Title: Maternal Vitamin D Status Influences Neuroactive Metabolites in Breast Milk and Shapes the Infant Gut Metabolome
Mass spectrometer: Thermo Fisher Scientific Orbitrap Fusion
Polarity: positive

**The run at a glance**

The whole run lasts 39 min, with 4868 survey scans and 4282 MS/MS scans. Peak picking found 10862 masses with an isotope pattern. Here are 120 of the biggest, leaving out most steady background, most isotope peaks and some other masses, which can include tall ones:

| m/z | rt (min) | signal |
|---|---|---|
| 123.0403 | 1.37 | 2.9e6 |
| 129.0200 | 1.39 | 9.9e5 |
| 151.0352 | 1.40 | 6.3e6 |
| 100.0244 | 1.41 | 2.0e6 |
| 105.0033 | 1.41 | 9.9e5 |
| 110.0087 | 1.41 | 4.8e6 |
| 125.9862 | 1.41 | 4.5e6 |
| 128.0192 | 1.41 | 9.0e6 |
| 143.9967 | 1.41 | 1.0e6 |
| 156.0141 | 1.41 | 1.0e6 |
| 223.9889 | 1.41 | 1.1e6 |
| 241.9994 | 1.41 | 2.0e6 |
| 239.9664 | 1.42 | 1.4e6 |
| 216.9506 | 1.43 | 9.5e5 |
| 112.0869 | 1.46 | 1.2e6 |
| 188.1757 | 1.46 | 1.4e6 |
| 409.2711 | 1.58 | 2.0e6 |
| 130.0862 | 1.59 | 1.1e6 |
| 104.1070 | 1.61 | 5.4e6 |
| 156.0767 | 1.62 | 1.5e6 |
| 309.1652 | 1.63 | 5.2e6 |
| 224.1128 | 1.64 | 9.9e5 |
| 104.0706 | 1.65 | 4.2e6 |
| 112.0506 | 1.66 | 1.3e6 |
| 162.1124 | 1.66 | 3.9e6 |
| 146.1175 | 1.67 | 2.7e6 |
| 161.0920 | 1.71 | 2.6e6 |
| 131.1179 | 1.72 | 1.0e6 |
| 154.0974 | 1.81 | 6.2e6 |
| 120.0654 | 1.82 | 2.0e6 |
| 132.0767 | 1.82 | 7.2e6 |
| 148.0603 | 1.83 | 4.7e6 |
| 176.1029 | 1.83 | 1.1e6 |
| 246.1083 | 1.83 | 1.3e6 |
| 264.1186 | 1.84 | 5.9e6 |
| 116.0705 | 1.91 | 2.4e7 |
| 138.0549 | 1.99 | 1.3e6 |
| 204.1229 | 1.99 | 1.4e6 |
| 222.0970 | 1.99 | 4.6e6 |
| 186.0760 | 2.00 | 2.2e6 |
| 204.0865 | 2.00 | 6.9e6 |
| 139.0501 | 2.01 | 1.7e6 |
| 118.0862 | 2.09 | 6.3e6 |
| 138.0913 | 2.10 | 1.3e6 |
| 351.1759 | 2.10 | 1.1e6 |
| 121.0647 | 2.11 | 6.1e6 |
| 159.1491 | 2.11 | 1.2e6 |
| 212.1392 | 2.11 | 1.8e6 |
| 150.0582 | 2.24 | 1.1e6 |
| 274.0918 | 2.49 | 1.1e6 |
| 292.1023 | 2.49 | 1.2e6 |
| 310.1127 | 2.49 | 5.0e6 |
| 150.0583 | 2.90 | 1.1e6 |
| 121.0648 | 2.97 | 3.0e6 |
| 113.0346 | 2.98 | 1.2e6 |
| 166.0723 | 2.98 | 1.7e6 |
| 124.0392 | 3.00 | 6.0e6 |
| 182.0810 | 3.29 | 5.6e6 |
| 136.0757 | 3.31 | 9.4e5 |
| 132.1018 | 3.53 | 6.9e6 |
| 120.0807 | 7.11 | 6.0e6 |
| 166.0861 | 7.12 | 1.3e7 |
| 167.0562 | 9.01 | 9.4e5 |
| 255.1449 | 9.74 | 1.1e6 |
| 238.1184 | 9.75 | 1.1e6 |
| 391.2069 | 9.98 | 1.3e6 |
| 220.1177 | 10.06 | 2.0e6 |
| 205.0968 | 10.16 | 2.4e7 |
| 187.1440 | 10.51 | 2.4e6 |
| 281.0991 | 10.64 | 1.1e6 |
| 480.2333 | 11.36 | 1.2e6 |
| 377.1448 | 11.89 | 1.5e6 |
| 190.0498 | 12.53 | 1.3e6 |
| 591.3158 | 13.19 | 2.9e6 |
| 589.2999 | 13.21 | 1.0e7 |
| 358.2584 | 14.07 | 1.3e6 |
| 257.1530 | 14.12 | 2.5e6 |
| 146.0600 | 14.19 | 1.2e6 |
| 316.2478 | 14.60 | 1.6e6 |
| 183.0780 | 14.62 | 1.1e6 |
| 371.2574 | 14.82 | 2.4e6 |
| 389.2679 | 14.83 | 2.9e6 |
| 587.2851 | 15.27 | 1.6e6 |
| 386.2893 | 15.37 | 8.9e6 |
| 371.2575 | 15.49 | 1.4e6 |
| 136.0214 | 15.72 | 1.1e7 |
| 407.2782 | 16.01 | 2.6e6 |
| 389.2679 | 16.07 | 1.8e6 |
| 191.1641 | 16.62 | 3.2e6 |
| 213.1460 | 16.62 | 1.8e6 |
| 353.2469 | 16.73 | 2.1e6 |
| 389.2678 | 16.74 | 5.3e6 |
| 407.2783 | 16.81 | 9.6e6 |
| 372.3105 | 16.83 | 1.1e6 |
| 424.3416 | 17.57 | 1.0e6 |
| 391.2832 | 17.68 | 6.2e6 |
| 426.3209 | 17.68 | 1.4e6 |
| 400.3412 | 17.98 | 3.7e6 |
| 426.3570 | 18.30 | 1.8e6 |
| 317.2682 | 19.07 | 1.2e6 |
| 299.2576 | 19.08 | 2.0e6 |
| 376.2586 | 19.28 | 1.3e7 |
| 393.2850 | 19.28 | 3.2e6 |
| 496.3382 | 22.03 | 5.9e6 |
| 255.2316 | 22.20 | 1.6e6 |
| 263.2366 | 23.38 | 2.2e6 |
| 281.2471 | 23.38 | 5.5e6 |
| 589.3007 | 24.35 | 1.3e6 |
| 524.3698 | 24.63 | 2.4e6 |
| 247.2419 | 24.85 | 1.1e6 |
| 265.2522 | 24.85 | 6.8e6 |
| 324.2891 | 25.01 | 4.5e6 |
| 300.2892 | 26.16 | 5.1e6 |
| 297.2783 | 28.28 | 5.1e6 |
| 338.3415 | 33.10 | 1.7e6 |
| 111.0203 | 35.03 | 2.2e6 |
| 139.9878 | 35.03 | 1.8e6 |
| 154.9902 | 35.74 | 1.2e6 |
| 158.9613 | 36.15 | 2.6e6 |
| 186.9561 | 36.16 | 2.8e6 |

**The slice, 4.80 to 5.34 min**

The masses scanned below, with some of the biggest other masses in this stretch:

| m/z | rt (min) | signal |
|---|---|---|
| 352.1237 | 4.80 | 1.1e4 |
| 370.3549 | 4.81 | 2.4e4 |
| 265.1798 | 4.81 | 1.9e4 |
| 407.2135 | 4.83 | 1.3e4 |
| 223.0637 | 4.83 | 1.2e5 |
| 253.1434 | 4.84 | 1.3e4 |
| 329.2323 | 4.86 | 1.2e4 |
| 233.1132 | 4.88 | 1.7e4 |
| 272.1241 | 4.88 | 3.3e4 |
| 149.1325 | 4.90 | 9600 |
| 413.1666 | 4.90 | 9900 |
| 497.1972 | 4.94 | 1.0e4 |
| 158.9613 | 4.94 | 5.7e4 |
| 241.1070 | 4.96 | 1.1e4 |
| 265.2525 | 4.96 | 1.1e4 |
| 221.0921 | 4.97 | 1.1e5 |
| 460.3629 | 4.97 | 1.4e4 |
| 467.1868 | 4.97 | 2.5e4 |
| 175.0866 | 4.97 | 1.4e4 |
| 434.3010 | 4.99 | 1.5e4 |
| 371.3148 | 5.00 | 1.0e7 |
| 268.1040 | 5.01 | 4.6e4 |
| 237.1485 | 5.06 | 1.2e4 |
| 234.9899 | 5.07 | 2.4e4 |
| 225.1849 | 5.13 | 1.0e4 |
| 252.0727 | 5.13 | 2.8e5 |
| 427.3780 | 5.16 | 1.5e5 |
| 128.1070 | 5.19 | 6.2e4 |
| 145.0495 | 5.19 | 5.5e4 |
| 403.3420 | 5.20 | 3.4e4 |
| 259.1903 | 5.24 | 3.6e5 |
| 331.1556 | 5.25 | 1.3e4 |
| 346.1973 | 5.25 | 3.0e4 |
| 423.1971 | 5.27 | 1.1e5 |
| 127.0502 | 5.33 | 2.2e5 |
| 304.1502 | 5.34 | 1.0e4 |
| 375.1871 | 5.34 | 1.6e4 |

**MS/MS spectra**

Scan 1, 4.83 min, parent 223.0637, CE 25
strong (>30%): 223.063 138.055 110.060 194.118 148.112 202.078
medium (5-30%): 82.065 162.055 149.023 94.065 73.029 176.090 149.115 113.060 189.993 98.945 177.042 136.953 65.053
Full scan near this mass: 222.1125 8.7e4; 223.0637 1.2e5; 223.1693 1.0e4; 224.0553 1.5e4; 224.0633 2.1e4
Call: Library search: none. No formula scored well. Fragments with one fitting formula: 113.060 C6H9O2+, 110.060 C6H8NO+, 94.065 C6H8N+, 82.065 C5H8N+, 73.029 C3H5O2+.

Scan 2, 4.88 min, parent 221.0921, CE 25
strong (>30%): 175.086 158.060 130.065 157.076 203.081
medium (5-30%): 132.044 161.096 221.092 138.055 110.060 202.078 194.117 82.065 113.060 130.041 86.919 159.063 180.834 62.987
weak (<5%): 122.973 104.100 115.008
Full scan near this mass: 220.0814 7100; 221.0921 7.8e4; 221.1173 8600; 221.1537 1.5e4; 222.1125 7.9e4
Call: Ion C11H13N2O3+, likely [M+H]+ of C11H12N2O3; structure open.
Chance of each structure for C11H12N2O3 [M+H]+:
  Oxindolylalanine, NC(CC1C(=O)Nc2ccccc21)C(=O)O, p=0.48
  O=C(O)C1CC2c3ccccc3NOC2N1, p=0.04
  2-(3-amino-2-oxo-3,4-dihydro-1H-quinolin-4-yl)acetic acid, NC1C(=O)Nc2ccccc2C1CC(=O)O, p=0.04
  O=C(O)C1CC2(O)c3ccccc3NC2N1, p=0.03
  none of these, p=0.41

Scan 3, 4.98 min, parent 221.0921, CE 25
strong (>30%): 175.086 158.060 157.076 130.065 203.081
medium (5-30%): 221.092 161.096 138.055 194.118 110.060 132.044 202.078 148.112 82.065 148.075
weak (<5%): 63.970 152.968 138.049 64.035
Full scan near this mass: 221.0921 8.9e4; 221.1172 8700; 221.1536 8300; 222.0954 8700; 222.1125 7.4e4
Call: Ion C11H13N2O3+, likely [M+H]+ of C11H12N2O3; structure open.
Chance of each structure for C11H12N2O3 [M+H]+:
  Oxindolylalanine, NC(CC1C(=O)Nc2ccccc21)C(=O)O, p=0.48
  O=C(O)C1CC2c3ccccc3NOC2N1, p=0.04
  2-(3-amino-2-oxo-3,4-dihydro-1H-quinolin-4-yl)acetic acid, NC1C(=O)Nc2ccccc2C1CC(=O)O, p=0.04
  O=C(O)C1CC2(O)c3ccccc3NC2N1, p=0.03
  none of these, p=0.41

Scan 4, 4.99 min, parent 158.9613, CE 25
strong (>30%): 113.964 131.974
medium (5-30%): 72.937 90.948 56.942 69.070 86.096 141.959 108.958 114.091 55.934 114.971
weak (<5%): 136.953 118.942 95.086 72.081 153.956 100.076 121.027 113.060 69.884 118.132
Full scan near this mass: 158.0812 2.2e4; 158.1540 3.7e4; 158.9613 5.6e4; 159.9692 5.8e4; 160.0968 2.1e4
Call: Reads as salt cluster ion.

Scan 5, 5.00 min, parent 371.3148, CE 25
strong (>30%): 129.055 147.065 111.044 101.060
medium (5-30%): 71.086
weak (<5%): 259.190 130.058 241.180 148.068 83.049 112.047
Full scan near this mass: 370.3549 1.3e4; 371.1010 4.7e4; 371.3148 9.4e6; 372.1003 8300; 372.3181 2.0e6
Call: [M+H]+ of Di(2-ethylhexyl) adipate (C22H42O4); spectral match. CCCCC(CC)COC(=O)CCCCC(=O)OCC(CC)CCCC

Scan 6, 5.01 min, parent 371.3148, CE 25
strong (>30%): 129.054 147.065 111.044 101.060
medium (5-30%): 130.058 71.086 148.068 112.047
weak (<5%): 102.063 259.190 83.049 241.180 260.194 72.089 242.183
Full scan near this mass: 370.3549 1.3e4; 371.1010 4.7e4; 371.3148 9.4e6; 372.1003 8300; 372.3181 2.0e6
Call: Putatively Di(2-ethylhexyl) adipate (C22H42O4, [M+H]+): CCCCC(CC)COC(=O)CCCCC(=O)OCC(CC)CCCC

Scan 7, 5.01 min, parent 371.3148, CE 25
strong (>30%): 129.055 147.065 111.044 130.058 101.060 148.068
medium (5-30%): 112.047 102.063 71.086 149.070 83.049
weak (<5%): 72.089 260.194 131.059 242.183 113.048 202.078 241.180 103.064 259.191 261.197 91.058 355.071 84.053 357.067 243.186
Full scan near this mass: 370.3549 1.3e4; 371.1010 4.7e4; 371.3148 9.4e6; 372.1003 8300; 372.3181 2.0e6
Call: Tentative: Di(2-ethylhexyl) adipate (C22H42O4, [M+H]+), O(CC(CC)CCCC)C(=O)CCCCC(=O)OCC(CC)CCCC, or a close isomer.

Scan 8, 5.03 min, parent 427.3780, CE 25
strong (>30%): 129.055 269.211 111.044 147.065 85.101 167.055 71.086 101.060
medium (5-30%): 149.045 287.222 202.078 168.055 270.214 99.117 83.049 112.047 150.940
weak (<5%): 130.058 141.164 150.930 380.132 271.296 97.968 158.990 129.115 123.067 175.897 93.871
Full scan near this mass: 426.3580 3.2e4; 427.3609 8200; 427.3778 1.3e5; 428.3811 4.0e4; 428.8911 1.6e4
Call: Ion C26H51O4+, likely [M+H]+ of C26H50O4; structure open. Likely class: Fatty Acyls.
Chance of each structure for C26H50O4 [M+H]+:
  bis(8-methylnonyl) hexanedioate, CC(C)CCCCCCCOC(=O)CCCCC(=O)OCCCCCCCC(C)C, p=0.21
  didecyl hexanedioate, CCCCCCCCCCOC(=O)CCCCC(=O)OCCCCCCCCCC, p=0.05
  CC(C)CCCC(C)CCOC(=O)CCCCC(=O)OCCC(C)CCCC(C)C (in silico), p=0.04
  bis(5-methyl-2-propan-2-ylhexyl) hexanedioate, CC(C)CCC(COC(=O)CCCCC(=O)OCC(CCC(C)C)C(C)C)C(C)C, p=0.04
  bis(2-ethyloctyl) hexanedioate, CCCCCCC(CC)COC(=O)CCCCC(=O)OCC(CC)CCCCCC, p=0.04
  none of these, p=0.62

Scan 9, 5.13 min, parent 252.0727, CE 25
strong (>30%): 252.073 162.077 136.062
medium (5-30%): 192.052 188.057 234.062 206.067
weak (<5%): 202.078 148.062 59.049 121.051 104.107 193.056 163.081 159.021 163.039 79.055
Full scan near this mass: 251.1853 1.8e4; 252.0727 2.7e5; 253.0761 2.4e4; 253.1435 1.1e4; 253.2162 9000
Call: Likely 2-(9H-purin-6-ylamino)butanedioic acid, O=C(O)CC(Nc1ncnc2[nH]cnc12)C(=O)O (C9H9N5O4, [M+H]+). Likely class: Carboxylic acids and derivatives.
Chance of each structure for C9H9N5O4 [M+H]+:
  2-(9H-purin-6-ylamino)butanedioic acid, O=C(O)CC(Nc1ncnc2[nH]cnc12)C(=O)O, p=0.70
  none of these, p=0.30

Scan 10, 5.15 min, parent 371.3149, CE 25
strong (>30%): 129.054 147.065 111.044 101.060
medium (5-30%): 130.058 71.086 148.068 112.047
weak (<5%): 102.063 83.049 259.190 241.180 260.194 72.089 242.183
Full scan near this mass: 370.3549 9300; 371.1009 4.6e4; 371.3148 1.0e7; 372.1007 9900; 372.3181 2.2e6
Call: Tentative: Di(2-ethylhexyl) adipate (C22H42O4, [M+H]+), CCCCC(CC)COC(=O)CCCCC(=O)OCC(CC)CCCC, or a close isomer. Compound class: Lipids and lipid-like molecules / Fatty Acyls.

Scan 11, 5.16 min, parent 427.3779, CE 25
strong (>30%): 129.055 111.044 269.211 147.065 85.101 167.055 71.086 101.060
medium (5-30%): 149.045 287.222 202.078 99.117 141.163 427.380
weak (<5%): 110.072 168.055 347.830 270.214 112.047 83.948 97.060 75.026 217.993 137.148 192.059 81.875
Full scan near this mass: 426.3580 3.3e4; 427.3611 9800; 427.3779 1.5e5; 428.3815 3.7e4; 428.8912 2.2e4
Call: Ion C26H51O4+, likely [M+H]+ of C26H50O4; structure open. Likely class: Fatty Acyls.
Chance of each structure for C26H50O4 [M+H]+:
  bis(8-methylnonyl) hexanedioate, CC(C)CCCCCCCOC(=O)CCCCC(=O)OCCCCCCCC(C)C, p=0.21
  didecyl hexanedioate, CCCCCCCCCCOC(=O)CCCCC(=O)OCCCCCCCCCC, p=0.05
  CC(C)CCCC(C)CCOC(=O)CCCCC(=O)OCCC(C)CCCC(C)C (in silico), p=0.04
  bis(5-methyl-2-propan-2-ylhexyl) hexanedioate, CC(C)CCC(COC(=O)CCCCC(=O)OCC(CCC(C)C)C(C)C)C(C)C, p=0.04
  bis(2-ethyloctyl) hexanedioate, CCCCCCC(CC)COC(=O)CCCCC(=O)OCC(CC)CCCCCC, p=0.04
  none of these, p=0.62

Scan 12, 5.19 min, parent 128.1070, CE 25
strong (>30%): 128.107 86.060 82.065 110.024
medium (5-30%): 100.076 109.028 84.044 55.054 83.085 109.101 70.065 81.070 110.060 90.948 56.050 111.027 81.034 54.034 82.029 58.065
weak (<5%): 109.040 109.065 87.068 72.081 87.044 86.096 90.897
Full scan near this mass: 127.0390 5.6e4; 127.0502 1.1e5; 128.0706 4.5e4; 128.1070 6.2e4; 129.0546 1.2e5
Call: Ion formula probably C7H14NO+. The spectrum may be mixed.

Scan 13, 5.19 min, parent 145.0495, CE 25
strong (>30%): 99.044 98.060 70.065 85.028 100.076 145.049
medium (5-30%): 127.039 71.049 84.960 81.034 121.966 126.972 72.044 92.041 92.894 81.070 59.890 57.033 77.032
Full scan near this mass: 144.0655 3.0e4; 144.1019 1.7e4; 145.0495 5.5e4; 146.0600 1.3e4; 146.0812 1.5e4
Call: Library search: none. No formula scored well. Losses from the precursor: H2O to 127.039, CH2O2 to 99.044, C2H4O2 to 85.028, C2H2O3 to 71.049. Fragments with one fitting formula: 127.039 C6H7O3+, 99.044 C5H7O2+, 85.028 C4H5O2+, 81.034 C5H5O+, 71.049 C4H7O+.

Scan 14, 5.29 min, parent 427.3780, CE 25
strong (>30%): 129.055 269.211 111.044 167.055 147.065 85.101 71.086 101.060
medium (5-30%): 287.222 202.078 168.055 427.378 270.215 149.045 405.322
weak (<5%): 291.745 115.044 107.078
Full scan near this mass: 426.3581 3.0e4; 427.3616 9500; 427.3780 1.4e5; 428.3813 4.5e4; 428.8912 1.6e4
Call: Ion C26H51O4+, likely [M+H]+ of C26H50O4; structure open. Likely class: Fatty Acyls.
Chance of each structure for C26H50O4 [M+H]+:
  bis(8-methylnonyl) hexanedioate, CC(C)CCCCCCCOC(=O)CCCCC(=O)OCCCCCCCC(C)C, p=0.21
  didecyl hexanedioate, CCCCCCCCCCOC(=O)CCCCC(=O)OCCCCCCCCCC, p=0.05
  CC(C)CCCC(C)CCOC(=O)CCCCC(=O)OCCC(C)CCCC(C)C (in silico), p=0.04
  bis(5-methyl-2-propan-2-ylhexyl) hexanedioate, CC(C)CCC(COC(=O)CCCCC(=O)OCC(CCC(C)C)C(C)C)C(C)C, p=0.04
  bis(2-ethyloctyl) hexanedioate, CCCCCCC(CC)COC(=O)CCCCC(=O)OCC(CC)CCCCCC, p=0.04
  none of these, p=0.62

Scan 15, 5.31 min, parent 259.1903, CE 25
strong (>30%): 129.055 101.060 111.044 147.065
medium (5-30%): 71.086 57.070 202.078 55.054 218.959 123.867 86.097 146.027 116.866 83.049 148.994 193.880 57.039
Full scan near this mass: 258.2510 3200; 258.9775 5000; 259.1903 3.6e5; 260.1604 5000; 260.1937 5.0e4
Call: [M+H]+ of C14H26O4; probably Mono(2-ethylhexyl) adipate, CCCCC(CC)COC(=O)CCCCC(=O)O or a near isomer.
Chance of each structure for C14H26O4 [M+H]+:
  Mono(2-ethylhexyl) adipate, CCCCC(CC)COC(=O)CCCCC(=O)O, p=0.20
  Diisobutyl adipate, CC(C)COC(=O)CCCCC(=O)OCC(C)C, p=0.04
  none of these, p=0.76

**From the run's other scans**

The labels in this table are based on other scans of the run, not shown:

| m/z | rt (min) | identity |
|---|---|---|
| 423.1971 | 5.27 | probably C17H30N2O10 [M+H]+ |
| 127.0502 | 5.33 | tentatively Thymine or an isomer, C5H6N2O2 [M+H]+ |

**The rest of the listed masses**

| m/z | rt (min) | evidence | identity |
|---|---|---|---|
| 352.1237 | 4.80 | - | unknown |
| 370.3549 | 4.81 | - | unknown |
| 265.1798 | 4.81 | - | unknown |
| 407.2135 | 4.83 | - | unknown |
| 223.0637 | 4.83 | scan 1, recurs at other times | unknown (perhaps background, or a peak's tail) |
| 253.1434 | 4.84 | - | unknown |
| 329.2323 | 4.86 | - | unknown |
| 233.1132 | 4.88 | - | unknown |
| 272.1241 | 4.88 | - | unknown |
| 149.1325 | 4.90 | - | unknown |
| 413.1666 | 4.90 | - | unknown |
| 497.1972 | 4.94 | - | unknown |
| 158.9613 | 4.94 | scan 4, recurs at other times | probably a salt cluster ion (perhaps background, or a peak's tail) |
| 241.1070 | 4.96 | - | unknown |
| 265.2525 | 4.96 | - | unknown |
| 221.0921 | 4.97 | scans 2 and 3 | probably C11H12N2O3 [M+H]+ |
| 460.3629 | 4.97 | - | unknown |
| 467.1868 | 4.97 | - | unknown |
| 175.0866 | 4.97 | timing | probably an in-source fragment of the molecule that gives 221.0921 (C11H12N2O3) |
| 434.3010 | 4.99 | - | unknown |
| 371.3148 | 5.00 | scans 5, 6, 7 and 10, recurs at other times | putatively Di(2-ethylhexyl) adipate, C22H42O4 [M+H]+, usually a lab contaminant (perhaps background, or a peak's tail) |
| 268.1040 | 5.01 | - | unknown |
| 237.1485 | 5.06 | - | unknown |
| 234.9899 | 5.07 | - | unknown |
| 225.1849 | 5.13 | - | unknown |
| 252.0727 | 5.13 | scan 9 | likely 2-(9H-purin-6-ylamino)butanedioic acid, C9H9N5O4 [M+H]+ |
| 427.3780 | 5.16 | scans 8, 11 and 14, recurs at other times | probably C26H50O4 [M+H]+ (perhaps background, or a peak's tail) |
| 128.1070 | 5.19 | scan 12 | tentatively C7H14NO+ (the spectrum may be mixed) |
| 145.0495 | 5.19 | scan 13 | unknown |
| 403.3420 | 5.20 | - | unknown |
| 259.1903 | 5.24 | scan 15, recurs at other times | likely Mono(2-ethylhexyl) adipate or an isomer, C14H26O4 [M+H]+, usually a lab contaminant (perhaps background, or a peak's tail) |
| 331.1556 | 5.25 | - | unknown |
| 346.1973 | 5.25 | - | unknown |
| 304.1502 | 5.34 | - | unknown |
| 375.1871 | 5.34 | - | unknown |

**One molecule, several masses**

- At 4.97 min, 2 masses probably come from one molecule, C11H12N2O3: 221.0921 [M+H]+ and 175.0866 fragment.